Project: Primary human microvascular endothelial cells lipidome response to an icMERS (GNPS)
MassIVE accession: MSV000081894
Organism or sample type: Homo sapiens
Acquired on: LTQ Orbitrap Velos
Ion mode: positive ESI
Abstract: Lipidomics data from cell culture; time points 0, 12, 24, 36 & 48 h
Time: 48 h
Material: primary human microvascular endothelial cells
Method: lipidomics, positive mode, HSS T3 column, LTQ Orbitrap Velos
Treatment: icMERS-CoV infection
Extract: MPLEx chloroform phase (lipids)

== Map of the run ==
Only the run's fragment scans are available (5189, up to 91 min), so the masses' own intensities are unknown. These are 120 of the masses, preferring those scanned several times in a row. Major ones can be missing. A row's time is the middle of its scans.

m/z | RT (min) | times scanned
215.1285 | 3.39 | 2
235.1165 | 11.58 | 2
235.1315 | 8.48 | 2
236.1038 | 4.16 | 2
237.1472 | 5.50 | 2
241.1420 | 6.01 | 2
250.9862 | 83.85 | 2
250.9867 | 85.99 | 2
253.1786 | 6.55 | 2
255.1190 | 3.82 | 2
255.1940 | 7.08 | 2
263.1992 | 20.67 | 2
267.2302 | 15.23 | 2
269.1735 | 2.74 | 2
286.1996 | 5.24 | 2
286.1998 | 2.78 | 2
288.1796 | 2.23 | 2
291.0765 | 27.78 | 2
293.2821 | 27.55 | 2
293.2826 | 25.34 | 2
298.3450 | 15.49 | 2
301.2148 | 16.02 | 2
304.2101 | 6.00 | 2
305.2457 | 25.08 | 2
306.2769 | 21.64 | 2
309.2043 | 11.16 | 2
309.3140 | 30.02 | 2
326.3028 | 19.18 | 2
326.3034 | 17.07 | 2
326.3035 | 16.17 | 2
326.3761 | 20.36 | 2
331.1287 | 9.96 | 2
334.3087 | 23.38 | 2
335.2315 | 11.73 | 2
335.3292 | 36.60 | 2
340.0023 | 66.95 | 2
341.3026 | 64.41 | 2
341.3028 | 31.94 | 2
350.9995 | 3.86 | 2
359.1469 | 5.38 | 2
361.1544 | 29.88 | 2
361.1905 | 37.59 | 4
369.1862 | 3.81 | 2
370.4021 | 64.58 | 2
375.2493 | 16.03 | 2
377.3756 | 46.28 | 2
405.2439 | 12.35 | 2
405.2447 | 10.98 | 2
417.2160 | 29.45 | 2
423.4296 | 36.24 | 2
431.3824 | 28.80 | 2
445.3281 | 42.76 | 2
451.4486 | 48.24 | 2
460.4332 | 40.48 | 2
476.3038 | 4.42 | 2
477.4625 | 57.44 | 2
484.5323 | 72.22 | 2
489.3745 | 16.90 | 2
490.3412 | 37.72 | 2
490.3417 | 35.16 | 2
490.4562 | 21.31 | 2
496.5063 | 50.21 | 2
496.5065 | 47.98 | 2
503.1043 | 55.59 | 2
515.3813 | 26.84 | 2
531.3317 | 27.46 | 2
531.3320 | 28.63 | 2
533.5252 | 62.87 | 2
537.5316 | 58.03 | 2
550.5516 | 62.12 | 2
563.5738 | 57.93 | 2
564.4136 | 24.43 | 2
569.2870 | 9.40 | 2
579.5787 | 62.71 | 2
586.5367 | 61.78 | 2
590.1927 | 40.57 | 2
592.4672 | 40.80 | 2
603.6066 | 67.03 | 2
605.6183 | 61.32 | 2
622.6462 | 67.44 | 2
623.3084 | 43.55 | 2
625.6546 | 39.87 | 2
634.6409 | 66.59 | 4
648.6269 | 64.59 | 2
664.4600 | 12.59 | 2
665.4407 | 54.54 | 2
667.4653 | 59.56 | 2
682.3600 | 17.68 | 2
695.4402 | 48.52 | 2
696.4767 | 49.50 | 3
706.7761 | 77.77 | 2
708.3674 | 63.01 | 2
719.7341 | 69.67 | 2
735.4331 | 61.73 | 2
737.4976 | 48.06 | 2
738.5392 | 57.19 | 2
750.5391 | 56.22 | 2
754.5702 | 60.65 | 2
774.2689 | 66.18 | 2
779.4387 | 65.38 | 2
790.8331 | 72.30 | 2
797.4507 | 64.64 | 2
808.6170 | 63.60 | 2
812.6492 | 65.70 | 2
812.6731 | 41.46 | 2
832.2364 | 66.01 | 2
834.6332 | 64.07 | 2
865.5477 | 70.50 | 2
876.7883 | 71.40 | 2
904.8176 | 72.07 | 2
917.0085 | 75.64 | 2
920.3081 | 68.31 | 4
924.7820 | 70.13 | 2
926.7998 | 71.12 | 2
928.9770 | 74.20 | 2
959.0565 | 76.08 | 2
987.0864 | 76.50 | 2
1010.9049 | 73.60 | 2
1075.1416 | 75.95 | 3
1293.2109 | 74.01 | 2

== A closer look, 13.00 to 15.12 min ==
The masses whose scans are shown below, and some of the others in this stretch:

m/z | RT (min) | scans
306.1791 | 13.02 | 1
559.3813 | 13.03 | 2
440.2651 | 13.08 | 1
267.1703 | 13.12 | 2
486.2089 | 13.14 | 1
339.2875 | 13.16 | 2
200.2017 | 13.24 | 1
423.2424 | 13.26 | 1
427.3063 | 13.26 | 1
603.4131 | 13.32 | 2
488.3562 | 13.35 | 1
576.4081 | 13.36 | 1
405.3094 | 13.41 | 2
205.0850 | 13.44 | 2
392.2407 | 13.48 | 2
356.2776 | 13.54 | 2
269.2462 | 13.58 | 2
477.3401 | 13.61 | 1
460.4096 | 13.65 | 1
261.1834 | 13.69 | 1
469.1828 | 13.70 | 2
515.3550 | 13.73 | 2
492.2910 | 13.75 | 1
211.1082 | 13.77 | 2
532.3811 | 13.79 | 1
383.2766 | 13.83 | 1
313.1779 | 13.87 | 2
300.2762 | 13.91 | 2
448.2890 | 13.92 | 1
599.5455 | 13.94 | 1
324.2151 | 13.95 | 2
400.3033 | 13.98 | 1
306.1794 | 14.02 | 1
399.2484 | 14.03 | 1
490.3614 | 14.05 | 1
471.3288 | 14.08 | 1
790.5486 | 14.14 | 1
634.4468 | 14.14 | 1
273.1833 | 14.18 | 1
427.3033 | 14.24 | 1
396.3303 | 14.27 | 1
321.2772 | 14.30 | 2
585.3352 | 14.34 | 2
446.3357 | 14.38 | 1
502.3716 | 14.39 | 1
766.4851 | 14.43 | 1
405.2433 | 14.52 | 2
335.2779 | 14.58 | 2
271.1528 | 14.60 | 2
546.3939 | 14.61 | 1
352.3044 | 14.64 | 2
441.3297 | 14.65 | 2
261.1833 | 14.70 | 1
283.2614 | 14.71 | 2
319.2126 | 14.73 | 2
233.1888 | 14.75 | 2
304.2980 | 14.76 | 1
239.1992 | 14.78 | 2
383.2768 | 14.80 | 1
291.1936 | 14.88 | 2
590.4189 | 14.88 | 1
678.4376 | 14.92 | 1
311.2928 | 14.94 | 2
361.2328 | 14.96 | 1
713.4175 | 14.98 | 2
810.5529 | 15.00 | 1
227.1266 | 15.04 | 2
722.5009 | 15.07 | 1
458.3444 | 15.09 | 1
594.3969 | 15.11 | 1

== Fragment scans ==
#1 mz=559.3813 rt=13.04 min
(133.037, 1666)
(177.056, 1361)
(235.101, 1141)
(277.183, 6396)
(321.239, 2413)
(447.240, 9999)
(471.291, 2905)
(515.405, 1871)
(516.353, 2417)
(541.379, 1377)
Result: The ion is C30H55O9+. A better scan would help confirm this. Some main peaks are unassigned, so the spectrum may be mixed.

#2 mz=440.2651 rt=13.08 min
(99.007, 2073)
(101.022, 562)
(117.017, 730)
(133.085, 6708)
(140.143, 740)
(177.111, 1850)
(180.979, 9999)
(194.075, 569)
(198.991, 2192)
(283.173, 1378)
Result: Tentatively Docusate, CCCCC(CC)COC(=O)CC(C(=O)OCC(CC)CCCC)S(=O)(=O)O (C20H38O7S, [M+NH4]+). Estimated probability 0.64.
Ranked candidates for C20H38O7S [M+NH4]+: Docusate, CCCCC(CC)COC(=O)CC(C(=O)OCC(CC)CCCC)S(=O)(=O)O, p=64%; 1,4-dioctoxy-1,4-dioxobutane-2-sulfonic acid, CCCCCCCCOC(=O)CC(C(=O)OCCCCCCCC)S(=O)(=O)O, p=7%; 1,4-di(octan-3-yloxy)-1,4-dioxobutane-2-sulfonic acid, CCCCCC(CC)OC(=O)CC(C(=O)OC(CC)CCCCC)S(=O)(=O)O, p=4%; 4-hexadecoxy-4-oxo-3-sulfobutanoic acid, CCCCCCCCCCCCCCCCOC(=O)C(CC(=O)O)S(=O)(=O)O, p=4%; 1,4-di(octan-4-yloxy)-1,4-dioxobutane-2-sulfonic acid, CCCCC(CCC)OC(=O)CC(C(=O)OC(CCC)CCCC)S(=O)(=O)O, p=3%; other, p=18%
Peaks: 283.173: C12H27O7+; 198.991: C4H7O7S+; 180.979: C4H5O6S+; 177.111: C8H17O4+; 133.085: C6H13O3+; 117.017: C4H5O4+; 101.022: C4H5O3+; 99.007: C4H3O3+

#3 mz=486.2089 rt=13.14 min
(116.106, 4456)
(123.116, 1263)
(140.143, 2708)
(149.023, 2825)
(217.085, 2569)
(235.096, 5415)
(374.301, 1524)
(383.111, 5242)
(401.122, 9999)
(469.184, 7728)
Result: Best ion formula, uncertain: C26H32NO8+. Estimated probability 0.81.
Peaks: 469.184: C26H29O8+; 401.122: C21H21O8+; 383.111: C21H19O7+; 235.096: C13H15O4+; 217.085: C13H13O3+; 149.023: C8H5O3+; 123.116: C9H15+

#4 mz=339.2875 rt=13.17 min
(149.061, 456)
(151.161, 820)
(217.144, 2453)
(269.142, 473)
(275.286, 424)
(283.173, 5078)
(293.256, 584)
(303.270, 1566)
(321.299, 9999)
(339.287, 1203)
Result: The ion is C21H39O3+. A better scan would help confirm this. Some main peaks are unassigned, so the spectrum may be mixed.

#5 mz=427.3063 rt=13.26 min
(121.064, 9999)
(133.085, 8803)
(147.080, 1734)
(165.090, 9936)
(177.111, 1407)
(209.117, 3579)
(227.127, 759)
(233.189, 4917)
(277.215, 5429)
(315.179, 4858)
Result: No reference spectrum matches. No formula scored well. Low-mass fragments fit 133.085 C6H13O3+, 121.064 C8H9O+. Possible markers: 133.085 (polyethylene glycol unit).

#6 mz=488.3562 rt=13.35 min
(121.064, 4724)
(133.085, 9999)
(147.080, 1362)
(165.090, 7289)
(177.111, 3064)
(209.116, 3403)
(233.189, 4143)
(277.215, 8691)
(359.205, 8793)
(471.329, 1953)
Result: Likely CC(C)(C)CC(C)(C)c1ccc(OCCOCCOCCOCCOCCOCCO)cc1 (C26H46O7, [M+NH4]+). Estimated probability 0.73.
Ranked candidates for C26H46O7 [M+NH4]+: CC(C)(C)CC(C)(C)c1ccc(OCCOCCOCCOCCOCCOCCO)cc1, p=73%; other, p=27%
Peaks: 471.329: C26H47O7+; 359.205: C18H31O7+; 233.189: C16H25O+; 209.116: C12H17O3+; 165.090: C10H13O2+; 147.080: C10H11O+; 121.064: C8H9O+

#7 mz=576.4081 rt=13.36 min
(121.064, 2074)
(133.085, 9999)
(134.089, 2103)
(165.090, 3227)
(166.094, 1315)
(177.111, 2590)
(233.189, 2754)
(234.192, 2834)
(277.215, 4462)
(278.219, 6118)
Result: Tentatively Anapoe-X-114, CC(C)(C)CC(C)(C)c1ccc(OCCOCCOCCOCCOCCOCCOCCOCCO)cc1 or a related isomer (C30H54O9, [M+NH4]+). Estimated probability 0.52.
Ranked candidates for C30H54O9 [M+NH4]+: Anapoe-X-114, CC(C)(C)CC(C)(C)c1ccc(OCCOCCOCCOCCOCCOCCOCCOCCO)cc1, p=47%; CCCCCCCCc1ccc(OCCOCCOCCOCCOCCOCCOCCOCCO)cc1, p=8%; other, p=45%
Peaks: 277.215: C18H29O2+; 233.189: C16H25O+; 177.111: C8H17O4+; 165.090: C10H13O2+; 133.085: C6H13O3+; 121.064: C8H9O+

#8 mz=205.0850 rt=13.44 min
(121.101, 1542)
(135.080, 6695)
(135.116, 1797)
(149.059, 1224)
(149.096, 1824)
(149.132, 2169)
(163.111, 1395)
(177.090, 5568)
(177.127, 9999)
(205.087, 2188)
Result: Best ion formula, uncertain: C12H13O3+. Estimated probability 0.71.
Peaks: 205.087: C12H13O3+ (precursor); 177.090: C11H13O2+; 149.096: C10H13O+; 149.059: C9H9O2+; 135.080: C9H11O+; 121.101: C9H13+

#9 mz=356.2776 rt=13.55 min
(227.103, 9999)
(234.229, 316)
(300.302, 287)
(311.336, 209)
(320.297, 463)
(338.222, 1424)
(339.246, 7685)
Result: The ion is C20H38NO4+. A better scan would help confirm this. Some main peaks are unassigned, so the spectrum may be mixed.

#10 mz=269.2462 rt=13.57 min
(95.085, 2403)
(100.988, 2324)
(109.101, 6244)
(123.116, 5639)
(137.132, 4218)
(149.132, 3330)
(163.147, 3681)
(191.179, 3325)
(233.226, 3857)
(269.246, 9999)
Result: C17H33O2+; most likely C17H32O2 as [M+H]+. No structure assigned. Estimated probability 0.83.
Peaks: 269.246: C17H33O2+ (precursor); 233.226: C17H29+; 191.179: C14H23+; 137.132: C10H17+; 123.116: C9H15+; 109.101: C8H13+; 95.085: C7H11+

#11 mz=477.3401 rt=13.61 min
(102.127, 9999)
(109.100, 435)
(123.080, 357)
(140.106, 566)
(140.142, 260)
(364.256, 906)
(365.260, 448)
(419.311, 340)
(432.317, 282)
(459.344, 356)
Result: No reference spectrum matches. No formula scored well. Low-mass fragments fit 102.127 C6H16N+.

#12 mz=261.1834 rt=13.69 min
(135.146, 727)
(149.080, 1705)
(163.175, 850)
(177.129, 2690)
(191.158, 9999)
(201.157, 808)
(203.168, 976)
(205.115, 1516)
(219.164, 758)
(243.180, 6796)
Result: The ion is C17H25O2+. A better scan would help confirm this. Some main peaks are unassigned, so the spectrum may be mixed.

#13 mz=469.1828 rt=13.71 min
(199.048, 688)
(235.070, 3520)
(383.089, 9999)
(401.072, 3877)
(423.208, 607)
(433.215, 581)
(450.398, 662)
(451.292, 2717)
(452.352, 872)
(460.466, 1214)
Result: Best ion formula, uncertain: C26H29O8+. A better scan would help confirm this. Some main peaks are unassigned, so the spectrum may be mixed.

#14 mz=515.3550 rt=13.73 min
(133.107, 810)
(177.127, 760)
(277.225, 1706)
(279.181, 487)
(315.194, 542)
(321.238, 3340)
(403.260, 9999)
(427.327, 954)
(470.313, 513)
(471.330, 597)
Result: The ion is C28H51O8+. A better scan would help confirm this. Some main peaks are unassigned, so the spectrum may be mixed.

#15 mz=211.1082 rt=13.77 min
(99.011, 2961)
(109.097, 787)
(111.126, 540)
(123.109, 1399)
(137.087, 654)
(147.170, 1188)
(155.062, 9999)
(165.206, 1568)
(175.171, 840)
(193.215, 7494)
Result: Best ion formula, uncertain: C8H20O4P+. A better scan would help confirm this. Some main peaks are unassigned, so the spectrum may be mixed.

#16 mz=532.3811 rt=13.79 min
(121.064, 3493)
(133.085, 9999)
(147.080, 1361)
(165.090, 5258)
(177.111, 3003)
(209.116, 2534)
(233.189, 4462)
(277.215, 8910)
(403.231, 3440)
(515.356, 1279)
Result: Likely CC(C)(C)CC(C)(C)c1ccc(OCCOCCOCCOCCOCCOCCOCCO)cc1 (C28H50O8, [M+NH4]+). Estimated probability 0.74.
Ranked candidates for C28H50O8 [M+NH4]+: CC(C)(C)CC(C)(C)c1ccc(OCCOCCOCCOCCOCCOCCOCCO)cc1, p=74%; other, p=26%
Peaks: 515.356: C28H51O8+; 403.231: C20H35O8+; 277.215: C18H29O2+; 233.189: C16H25O+; 209.116: C12H17O3+; 165.090: C10H13O2+; 147.080: C10H11O+; 121.064: C8H9O+

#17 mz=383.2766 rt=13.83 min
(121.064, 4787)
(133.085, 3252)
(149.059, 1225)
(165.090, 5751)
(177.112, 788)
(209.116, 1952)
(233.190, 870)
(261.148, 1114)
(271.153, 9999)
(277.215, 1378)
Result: Likely Triton X-45(n=4), CC(C)(C)CC(C)(C)c1ccc(OCCOCCOCCOCCO)cc1 (C22H38O5, [M+H]+). Estimated probability 0.75.
Ranked candidates for C22H38O5 [M+H]+: Triton X-45(n=4), CC(C)(C)CC(C)(C)c1ccc(OCCOCCOCCOCCO)cc1, p=75%; other, p=25%
Peaks: 277.215: C18H29O2+; 271.153: C14H23O5+; 233.190: C16H25O+; 209.116: C12H17O3+; 165.090: C10H13O2+; 149.059: C9H9O2+; 121.064: C8H9O+

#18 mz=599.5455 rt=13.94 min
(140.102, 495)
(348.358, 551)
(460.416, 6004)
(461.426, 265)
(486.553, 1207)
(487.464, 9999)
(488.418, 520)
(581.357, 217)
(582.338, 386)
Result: The ion is C35H67N8+. A better scan would help confirm this.

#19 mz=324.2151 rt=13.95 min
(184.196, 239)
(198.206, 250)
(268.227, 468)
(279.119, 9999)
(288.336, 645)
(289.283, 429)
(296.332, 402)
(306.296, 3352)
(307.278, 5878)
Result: Best ion formula, uncertain: C18H30NO4+. Some main peaks are unassigned, so the spectrum may be mixed.

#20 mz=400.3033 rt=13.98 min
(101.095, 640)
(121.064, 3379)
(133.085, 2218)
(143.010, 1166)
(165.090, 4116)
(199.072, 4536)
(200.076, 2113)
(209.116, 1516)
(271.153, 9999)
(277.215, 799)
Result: Tentatively Triton X-45(n=4), CC(C)(C)CC(C)(C)c1ccc(OCCOCCOCCOCCO)cc1 (C22H38O5, [M+NH4]+). Estimated probability 0.70.
Ranked candidates for C22H38O5 [M+NH4]+: Triton X-45(n=4), CC(C)(C)CC(C)(C)c1ccc(OCCOCCOCCOCCO)cc1, p=70%; other, p=30%
Peaks: 271.153: C14H23O5+; 209.116: C12H17O3+; 165.090: C10H13O2+; 121.064: C8H9O+; 101.095: C6H13O+

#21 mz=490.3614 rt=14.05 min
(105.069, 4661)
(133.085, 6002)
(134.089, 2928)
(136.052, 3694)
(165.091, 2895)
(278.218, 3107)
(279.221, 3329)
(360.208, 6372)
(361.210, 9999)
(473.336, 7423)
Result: Best ion formula, uncertain: C26H50NO7+. The selected precursor is its M+2 isotope peak.

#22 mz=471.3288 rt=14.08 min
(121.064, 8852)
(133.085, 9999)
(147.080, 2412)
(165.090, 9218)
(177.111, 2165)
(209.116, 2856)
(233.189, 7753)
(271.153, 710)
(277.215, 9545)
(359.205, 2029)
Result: Tentatively CC(C)(C)CC(C)(C)c1ccc(OCCOCCOCCOCCOCCOCCO)cc1 (C26H46O7, [M+H]+). Estimated probability 0.67.
Ranked candidates for C26H46O7 [M+H]+: CC(C)(C)CC(C)(C)c1ccc(OCCOCCOCCOCCOCCOCCO)cc1, p=67%; other, p=33%
Peaks: 359.205: C18H31O7+; 277.215: C18H29O2+; 271.153: C14H23O5+; 233.189: C16H25O+; 209.116: C12H17O3+; 165.090: C10H13O2+; 147.080: C10H11O+; 121.064: C8H9O+

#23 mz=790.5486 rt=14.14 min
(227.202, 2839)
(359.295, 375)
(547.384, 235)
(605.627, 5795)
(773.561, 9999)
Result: The ion is C38H80NO15+. A better scan would help confirm this. Some main peaks are unassigned, so the spectrum may be mixed.

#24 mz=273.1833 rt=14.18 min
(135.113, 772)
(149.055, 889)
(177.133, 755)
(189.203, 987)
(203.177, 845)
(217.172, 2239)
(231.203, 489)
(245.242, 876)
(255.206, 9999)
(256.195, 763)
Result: The ion is C18H25O2+. A better scan would help confirm this. Some main peaks are unassigned, so the spectrum may be mixed.

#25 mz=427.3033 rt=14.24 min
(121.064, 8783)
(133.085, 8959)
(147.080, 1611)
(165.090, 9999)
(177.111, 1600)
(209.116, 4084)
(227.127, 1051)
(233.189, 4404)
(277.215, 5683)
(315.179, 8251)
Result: Tentatively CC(C)(C)CC(C)(C)c1ccc(OCCOCCOCCOCCOCCO)cc1 (C24H42O6, [M+H]+). Estimated probability 0.69. Likely class: Benzene and substituted derivatives.
Ranked candidates for C24H42O6 [M+H]+: CC(C)(C)CC(C)(C)c1ccc(OCCOCCOCCOCCOCCO)cc1, p=69%; CCCCCC(C)(C)c1ccc(OCCOCCOCCOCCOCCO)cc1, p=4%; other, p=27%
Peaks: 315.179: C16H27O6+; 277.215: C18H29O2+; 233.189: C16H25O+; 227.127: C12H19O4+; 209.116: C12H17O3+; 165.090: C10H13O2+; 147.080: C10H11O+; 121.064: C8H9O+

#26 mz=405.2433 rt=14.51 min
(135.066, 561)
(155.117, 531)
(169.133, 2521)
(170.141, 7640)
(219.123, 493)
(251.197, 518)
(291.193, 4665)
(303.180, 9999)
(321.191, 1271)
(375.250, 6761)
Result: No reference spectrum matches. No formula scored well. Low-mass fragments fit 169.133 C9H17N2O+, 155.117 C8H15N2O+.

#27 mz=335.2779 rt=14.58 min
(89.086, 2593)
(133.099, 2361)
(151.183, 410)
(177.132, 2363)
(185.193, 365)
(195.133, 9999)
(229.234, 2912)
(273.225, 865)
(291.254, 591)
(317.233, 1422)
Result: The ion is C18H39O5+. A better scan would help confirm this. Some main peaks are unassigned, so the spectrum may be mixed.

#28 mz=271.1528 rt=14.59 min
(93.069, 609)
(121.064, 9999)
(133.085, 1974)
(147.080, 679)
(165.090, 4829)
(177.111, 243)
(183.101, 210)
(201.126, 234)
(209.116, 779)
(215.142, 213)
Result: Likely 2-[2-[2-(2-phenoxyethoxy)ethoxy]ethoxy]ethanol, OCCOCCOCCOCCOc1ccccc1 (C14H22O5, [M+H]+). Estimated probability 0.74. Likely class: Phenol ethers.
Ranked candidates for C14H22O5 [M+H]+: 2-[2-[2-(2-phenoxyethoxy)ethoxy]ethoxy]ethanol, OCCOCCOCCOCCOc1ccccc1, p=74%; other, p=26%
Peaks: 209.116: C12H17O3+; 165.090: C10H13O2+; 147.080: C10H11O+; 133.085: C6H13O3+; 121.064: C8H9O+; 93.069: C7H9+

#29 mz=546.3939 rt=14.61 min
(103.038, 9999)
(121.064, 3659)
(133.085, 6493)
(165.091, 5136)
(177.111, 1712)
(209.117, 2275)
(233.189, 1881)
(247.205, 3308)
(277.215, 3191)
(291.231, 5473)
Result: Tentatively CCCCCCCCCc1ccc(OCCOCCOCCOCCOCCOCCOCCO)cc1 or a related isomer (C29H52O8, [M+NH4]+). Estimated probability 0.50.
Ranked candidates for C29H52O8 [M+NH4]+: CCCCCCCCCc1ccc(OCCOCCOCCOCCOCCOCCOCCO)cc1, p=21%; CCCCCCC(C)(C)c1ccc(OCCOCCOCCOCCOCCOCCOCCO)cc1, p=17%; other, p=62%
Peaks: 291.231: C19H31O2+; 277.215: C18H29O2+; 247.205: C17H27O+; 233.189: C16H25O+; 209.117: C12H17O3+; 165.091: C10H13O2+; 121.064: C8H9O+; 103.038: C4H7O3+

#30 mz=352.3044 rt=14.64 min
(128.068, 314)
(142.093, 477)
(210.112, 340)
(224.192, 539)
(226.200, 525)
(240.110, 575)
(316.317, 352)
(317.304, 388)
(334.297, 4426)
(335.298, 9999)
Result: Best ion formula, uncertain: C18H42NO5+. This ion alone may not settle the call. Some main peaks are unassigned, so the spectrum may be mixed.

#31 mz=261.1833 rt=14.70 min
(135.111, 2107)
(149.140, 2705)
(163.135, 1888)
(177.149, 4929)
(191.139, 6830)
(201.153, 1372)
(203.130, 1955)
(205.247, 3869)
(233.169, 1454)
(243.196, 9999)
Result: The ion is C17H25O2+. A better scan would help confirm this. Some main peaks are unassigned, so the spectrum may be mixed.

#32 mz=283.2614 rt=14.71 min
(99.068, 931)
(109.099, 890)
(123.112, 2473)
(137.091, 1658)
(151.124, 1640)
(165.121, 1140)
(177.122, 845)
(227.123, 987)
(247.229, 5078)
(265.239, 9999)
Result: Best ion formula, uncertain: C18H35O2+. Some main peaks are unassigned, so the spectrum may be mixed.

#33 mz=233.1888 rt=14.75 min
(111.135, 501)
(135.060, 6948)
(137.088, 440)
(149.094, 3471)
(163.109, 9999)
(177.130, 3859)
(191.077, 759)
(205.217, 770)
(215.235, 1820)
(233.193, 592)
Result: The ion is C16H25O+. A better scan would help confirm this. Some main peaks are unassigned, so the spectrum may be mixed.

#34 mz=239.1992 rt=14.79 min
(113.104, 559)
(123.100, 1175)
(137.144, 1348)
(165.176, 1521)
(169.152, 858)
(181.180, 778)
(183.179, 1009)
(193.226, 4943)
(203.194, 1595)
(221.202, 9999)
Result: Best ion formula, uncertain: C15H27O2+. Some main peaks are unassigned, so the spectrum may be mixed.

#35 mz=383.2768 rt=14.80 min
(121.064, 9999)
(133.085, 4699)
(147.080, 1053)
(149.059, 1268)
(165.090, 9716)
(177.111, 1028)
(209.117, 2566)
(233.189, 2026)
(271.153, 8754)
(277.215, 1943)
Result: Likely Triton X-45(n=4), CC(C)(C)CC(C)(C)c1ccc(OCCOCCOCCOCCO)cc1 (C22H38O5, [M+H]+). Estimated probability 0.75. Likely class: Benzene and substituted derivatives.
Ranked candidates for C22H38O5 [M+H]+: Triton X-45(n=4), CC(C)(C)CC(C)(C)c1ccc(OCCOCCOCCOCCO)cc1, p=75%; other, p=25%
Peaks: 277.215: C18H29O2+; 271.153: C14H23O5+; 233.189: C16H25O+; 209.117: C12H17O3+; 165.090: C10H13O2+; 149.059: C9H9O2+; 147.080: C10H11O+; 121.064: C8H9O+

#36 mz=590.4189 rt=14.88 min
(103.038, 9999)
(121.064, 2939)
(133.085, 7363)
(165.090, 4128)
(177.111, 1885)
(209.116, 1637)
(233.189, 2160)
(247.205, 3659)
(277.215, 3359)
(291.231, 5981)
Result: Tentatively CCCCCCCCCc1ccc(OCCOCCOCCOCCOCCOCCOCCOCCO)cc1 or a related isomer (C31H56O9, [M+NH4]+). Estimated probability 0.52.
Ranked candidates for C31H56O9 [M+NH4]+: CCCCCCCCCc1ccc(OCCOCCOCCOCCOCCOCCOCCOCCO)cc1, p=20%; CCCCCCC(C)(C)c1ccc(OCCOCCOCCOCCOCCOCCOCCOCCO)cc1, p=11%; other, p=69%
Peaks: 291.231: C19H31O2+; 277.215: C18H29O2+; 247.205: C17H27O+; 233.189: C16H25O+; 209.116: C12H17O3+; 165.090: C10H13O2+; 121.064: C8H9O+; 103.038: C4H7O3+

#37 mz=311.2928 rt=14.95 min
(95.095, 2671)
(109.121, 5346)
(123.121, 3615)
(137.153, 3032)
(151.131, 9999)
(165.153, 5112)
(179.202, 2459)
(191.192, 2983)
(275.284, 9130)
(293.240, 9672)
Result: Best ion formula, uncertain: C20H39O2+. Some main peaks are unassigned, so the spectrum may be mixed.

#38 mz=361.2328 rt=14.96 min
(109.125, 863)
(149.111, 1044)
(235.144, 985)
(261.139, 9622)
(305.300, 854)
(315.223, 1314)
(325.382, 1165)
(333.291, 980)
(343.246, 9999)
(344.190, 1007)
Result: The ion is C20H34NaO4+. This ion alone may not settle the call.

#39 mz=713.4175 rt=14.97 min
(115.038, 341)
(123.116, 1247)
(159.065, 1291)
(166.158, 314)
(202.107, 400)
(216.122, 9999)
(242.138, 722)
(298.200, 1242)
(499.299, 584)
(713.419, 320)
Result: Best ion formula, uncertain: C36H61N2O12+. Estimated probability 0.67.
Peaks: 713.419: C36H61N2O12+ (precursor); 499.299: C25H43N2O8+; 298.200: C16H28NO4+; 242.138: C12H20NO4+; 216.122: C10H18NO4+; 202.107: C9H16NO4+; 159.065: C7H11O4+; 123.116: C9H15+

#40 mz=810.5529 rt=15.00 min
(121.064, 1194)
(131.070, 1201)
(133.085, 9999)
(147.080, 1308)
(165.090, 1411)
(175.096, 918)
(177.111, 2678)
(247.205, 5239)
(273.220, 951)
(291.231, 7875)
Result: Tentatively CCCCCCCCCc1ccc(OCCOCCOCCOCCOCCOCCOCCOCCOCCOCCOCCOCCOCCO)cc1 or a related isomer (C41H76O14, [M+NH4]+). Estimated probability 0.53.
Ranked candidates for C41H76O14 [M+NH4]+: CCCCCCCCCc1ccc(OCCOCCOCCOCCOCCOCCOCCOCCOCCOCCOCCOCCOCCO)cc1, p=38%; CCC(C)CCC(CC)c1ccc(OCCOCCOCCOCCOCCOCCOCCOCCOCCOCCOCCOCCOCCO)cc1, p=6%; CCCCCCC(C)(C)c1ccc(OCCOCCOCCOCCOCCOCCOCCOCCOCCOCCOCCOCCOCCO)cc1, p=5%; CCCCCC(C)(CC)c1ccc(OCCOCCOCCOCCOCCOCCOCCOCCOCCOCCOCCOCCOCCO)cc1, p=4%; other, p=47%
Peaks: 291.231: C19H31O2+; 273.220: C19H29O+; 247.205: C17H27O+; 177.111: C8H17O4+; 175.096: C8H15O4+; 165.090: C10H13O2+; 147.080: C10H11O+; 133.085: C6H13O3+; 131.070: C6H11O3+; 121.064: C8H9O+

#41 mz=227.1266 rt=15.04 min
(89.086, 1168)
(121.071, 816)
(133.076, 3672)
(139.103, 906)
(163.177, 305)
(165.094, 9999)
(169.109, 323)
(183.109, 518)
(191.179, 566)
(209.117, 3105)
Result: The ion is C12H19O4+. A better scan would help confirm this. Some main peaks are unassigned, so the spectrum may be mixed.

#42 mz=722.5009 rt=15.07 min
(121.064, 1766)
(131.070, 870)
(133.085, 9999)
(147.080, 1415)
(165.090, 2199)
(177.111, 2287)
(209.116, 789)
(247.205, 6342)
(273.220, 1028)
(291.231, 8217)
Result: Tentatively CCCCCCCCCc1ccc(OCCOCCOCCOCCOCCOCCOCCOCCOCCOCCOCCO)cc1 or a related isomer (C37H68O12, [M+NH4]+). Estimated probability 0.53. Likely class: Phenol ethers.
Ranked candidates for C37H68O12 [M+NH4]+: CCCCCCCCCc1ccc(OCCOCCOCCOCCOCCOCCOCCOCCOCCOCCOCCO)cc1, p=39%; CCCCCCC(C)(C)c1ccc(OCCOCCOCCOCCOCCOCCOCCOCCOCCOCCOCCO)cc1, p=5%; CCC(C)CCC(CC)c1ccc(OCCOCCOCCOCCOCCOCCOCCOCCOCCOCCOCCO)cc1, p=5%; CCCCCC(C)(CC)c1ccc(OCCOCCOCCOCCOCCOCCOCCOCCOCCOCCOCCO)cc1, p=4%; other, p=47%
Peaks: 291.231: C19H31O2+; 273.220: C19H29O+; 247.205: C17H27O+; 209.116: C12H17O3+; 177.111: C8H17O4+; 165.090: C10H13O2+; 147.080: C10H11O+; 133.085: C6H13O3+; 131.070: C6H11O3+; 121.064: C8H9O+

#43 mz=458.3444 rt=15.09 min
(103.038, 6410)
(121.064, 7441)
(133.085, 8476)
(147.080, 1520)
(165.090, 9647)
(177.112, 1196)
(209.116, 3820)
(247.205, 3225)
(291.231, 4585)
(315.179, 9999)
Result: Tentatively CCCCCCC(C)(C)c1ccc(OCCOCCOCCOCCOCCO)cc1 or a related isomer (C25H44O6, [M+NH4]+). Estimated probability 0.51.
Ranked candidates for C25H44O6 [M+NH4]+: CCCCCCC(C)(C)c1ccc(OCCOCCOCCOCCOCCO)cc1, p=39%; CCCCCCCCCc1ccc(OCCOCCOCCOCCOCCO)cc1, p=16%; other, p=45%
Peaks: 315.179: C16H27O6+; 247.205: C17H27O+; 209.116: C12H17O3+; 165.090: C10H13O2+; 147.080: C10H11O+; 121.064: C8H9O+; 103.038: C4H7O3+

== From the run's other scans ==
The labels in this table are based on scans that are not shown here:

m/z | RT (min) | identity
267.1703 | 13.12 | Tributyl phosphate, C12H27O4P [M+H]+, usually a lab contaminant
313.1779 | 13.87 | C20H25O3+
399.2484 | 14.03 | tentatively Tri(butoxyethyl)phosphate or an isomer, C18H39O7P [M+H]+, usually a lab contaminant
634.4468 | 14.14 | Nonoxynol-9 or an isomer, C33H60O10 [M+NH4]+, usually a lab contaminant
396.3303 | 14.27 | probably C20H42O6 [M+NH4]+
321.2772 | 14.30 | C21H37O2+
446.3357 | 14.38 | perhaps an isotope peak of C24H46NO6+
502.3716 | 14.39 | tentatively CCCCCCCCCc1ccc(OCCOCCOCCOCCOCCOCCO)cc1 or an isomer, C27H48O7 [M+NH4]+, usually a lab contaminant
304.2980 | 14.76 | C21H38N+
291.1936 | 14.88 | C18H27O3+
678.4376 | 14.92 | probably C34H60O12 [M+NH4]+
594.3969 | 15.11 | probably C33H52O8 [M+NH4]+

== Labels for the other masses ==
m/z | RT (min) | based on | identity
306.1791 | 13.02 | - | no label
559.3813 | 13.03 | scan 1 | probably C30H55O9+ (the spectrum may be mixed)
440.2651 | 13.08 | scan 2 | tentatively Docusate, C20H38O7S [M+NH4]+, usually a lab contaminant
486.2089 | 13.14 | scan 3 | tentatively C26H32NO8+
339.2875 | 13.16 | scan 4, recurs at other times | probably C21H39O3+ (the spectrum may be mixed) (perhaps background, or a peak's tail)
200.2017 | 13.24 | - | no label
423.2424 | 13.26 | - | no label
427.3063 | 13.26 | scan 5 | no label
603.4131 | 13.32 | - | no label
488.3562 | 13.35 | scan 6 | likely CC(C)(C)CC(C)(C)c1ccc(OCCOCCOCCOCCOCCOCCO)cc1, C26H46O7 [M+NH4]+, usually a lab contaminant
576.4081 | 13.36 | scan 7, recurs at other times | tentatively Anapoe-X-114 or an isomer, C30H54O9 [M+NH4]+, usually a lab contaminant (perhaps background, or a peak's tail)
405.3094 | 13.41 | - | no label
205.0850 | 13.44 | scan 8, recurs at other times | tentatively C12H13O3+ (perhaps background, or a peak's tail)
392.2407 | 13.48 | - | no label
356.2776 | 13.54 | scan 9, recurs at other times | probably C20H38NO4+ (the spectrum may be mixed) (perhaps background, or a peak's tail)
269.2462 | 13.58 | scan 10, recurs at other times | probably C17H32O2 [M+H]+ (perhaps background, or a peak's tail)
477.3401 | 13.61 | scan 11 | no label
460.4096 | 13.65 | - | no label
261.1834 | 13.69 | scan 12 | probably C17H25O2+ (the spectrum may be mixed)
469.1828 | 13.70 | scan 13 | tentatively C26H29O8+ (the spectrum may be mixed)
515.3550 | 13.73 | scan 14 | probably C28H51O8+ (the spectrum may be mixed)
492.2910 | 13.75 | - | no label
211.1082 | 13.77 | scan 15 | tentatively C8H20O4P+ (the spectrum may be mixed)
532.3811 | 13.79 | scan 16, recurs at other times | likely CC(C)(C)CC(C)(C)c1ccc(OCCOCCOCCOCCOCCOCCOCCO)cc1, C28H50O8 [M+NH4]+, usually a lab contaminant (perhaps background, or a peak's tail)
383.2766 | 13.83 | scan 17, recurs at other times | likely Triton X-45(n=4), C22H38O5 [M+H]+, usually a lab contaminant (perhaps background, or a peak's tail)
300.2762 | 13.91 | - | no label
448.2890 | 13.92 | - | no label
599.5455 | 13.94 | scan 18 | probably C35H67N8+
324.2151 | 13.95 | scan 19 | tentatively C18H30NO4+ (the spectrum may be mixed)
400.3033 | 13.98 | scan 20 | tentatively Triton X-45(n=4), C22H38O5 [M+NH4]+, usually a lab contaminant
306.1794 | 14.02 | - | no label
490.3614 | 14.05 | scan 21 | perhaps an isotope peak of C26H50NO7+
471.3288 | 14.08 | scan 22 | tentatively CC(C)(C)CC(C)(C)c1ccc(OCCOCCOCCOCCOCCOCCO)cc1, C26H46O7 [M+H]+, usually a lab contaminant
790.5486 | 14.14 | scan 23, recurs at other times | probably C38H80NO15+ (the spectrum may be mixed) (perhaps background, or a peak's tail)
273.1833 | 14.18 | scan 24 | probably C18H25O2+ (the spectrum may be mixed)
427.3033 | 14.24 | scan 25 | tentatively CC(C)(C)CC(C)(C)c1ccc(OCCOCCOCCOCCOCCO)cc1, C24H42O6 [M+H]+, usually a lab contaminant
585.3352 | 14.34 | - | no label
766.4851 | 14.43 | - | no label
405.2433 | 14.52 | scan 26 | no label
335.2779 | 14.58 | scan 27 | probably C18H39O5+ (the spectrum may be mixed)
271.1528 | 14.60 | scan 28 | likely 2-[2-[2-(2-phenoxyethoxy)ethoxy]ethoxy]ethanol, C14H22O5 [M+H]+, usually a lab contaminant
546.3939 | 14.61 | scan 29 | tentatively CCCCCCCCCc1ccc(OCCOCCOCCOCCOCCOCCOCCO)cc1 or an isomer, C29H52O8 [M+NH4]+, usually a lab contaminant
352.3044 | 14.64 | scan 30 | tentatively C18H42NO5+ (the spectrum may be mixed)
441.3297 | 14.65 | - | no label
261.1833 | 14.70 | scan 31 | probably C17H25O2+ (the spectrum may be mixed)
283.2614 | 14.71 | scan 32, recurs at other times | tentatively C18H35O2+ (the spectrum may be mixed) (perhaps background, or a peak's tail)
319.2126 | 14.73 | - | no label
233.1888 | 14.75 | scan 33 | probably C16H25O+ (the spectrum may be mixed)
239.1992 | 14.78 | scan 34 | tentatively C15H27O2+ (the spectrum may be mixed)
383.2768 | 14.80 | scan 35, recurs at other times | likely Triton X-45(n=4), C22H38O5 [M+H]+, usually a lab contaminant (perhaps background, or a peak's tail)
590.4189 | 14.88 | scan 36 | tentatively CCCCCCCCCc1ccc(OCCOCCOCCOCCOCCOCCOCCOCCO)cc1 or an isomer, C31H56O9 [M+NH4]+, usually a lab contaminant
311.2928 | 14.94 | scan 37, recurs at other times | tentatively C20H39O2+ (the spectrum may be mixed) (perhaps background, or a peak's tail)
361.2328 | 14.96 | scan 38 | probably C20H34NaO4+
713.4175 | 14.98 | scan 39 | tentatively C36H61N2O12+
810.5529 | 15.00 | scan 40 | tentatively CCCCCCCCCc1ccc(OCCOCCOCCOCCOCCOCCOCCOCCOCCOCCOCCOCCOCCO)cc1 or an isomer, C41H76O14 [M+NH4]+, usually a lab contaminant
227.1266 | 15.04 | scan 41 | probably C12H19O4+ (the spectrum may be mixed)
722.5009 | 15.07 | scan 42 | tentatively CCCCCCCCCc1ccc(OCCOCCOCCOCCOCCOCCOCCOCCOCCOCCOCCO)cc1 or an isomer, C37H68O12 [M+NH4]+, usually a lab contaminant
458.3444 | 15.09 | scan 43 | tentatively CCCCCCC(C)(C)c1ccc(OCCOCCOCCOCCOCCO)cc1 or an isomer, C25H44O6 [M+NH4]+, usually a lab contaminant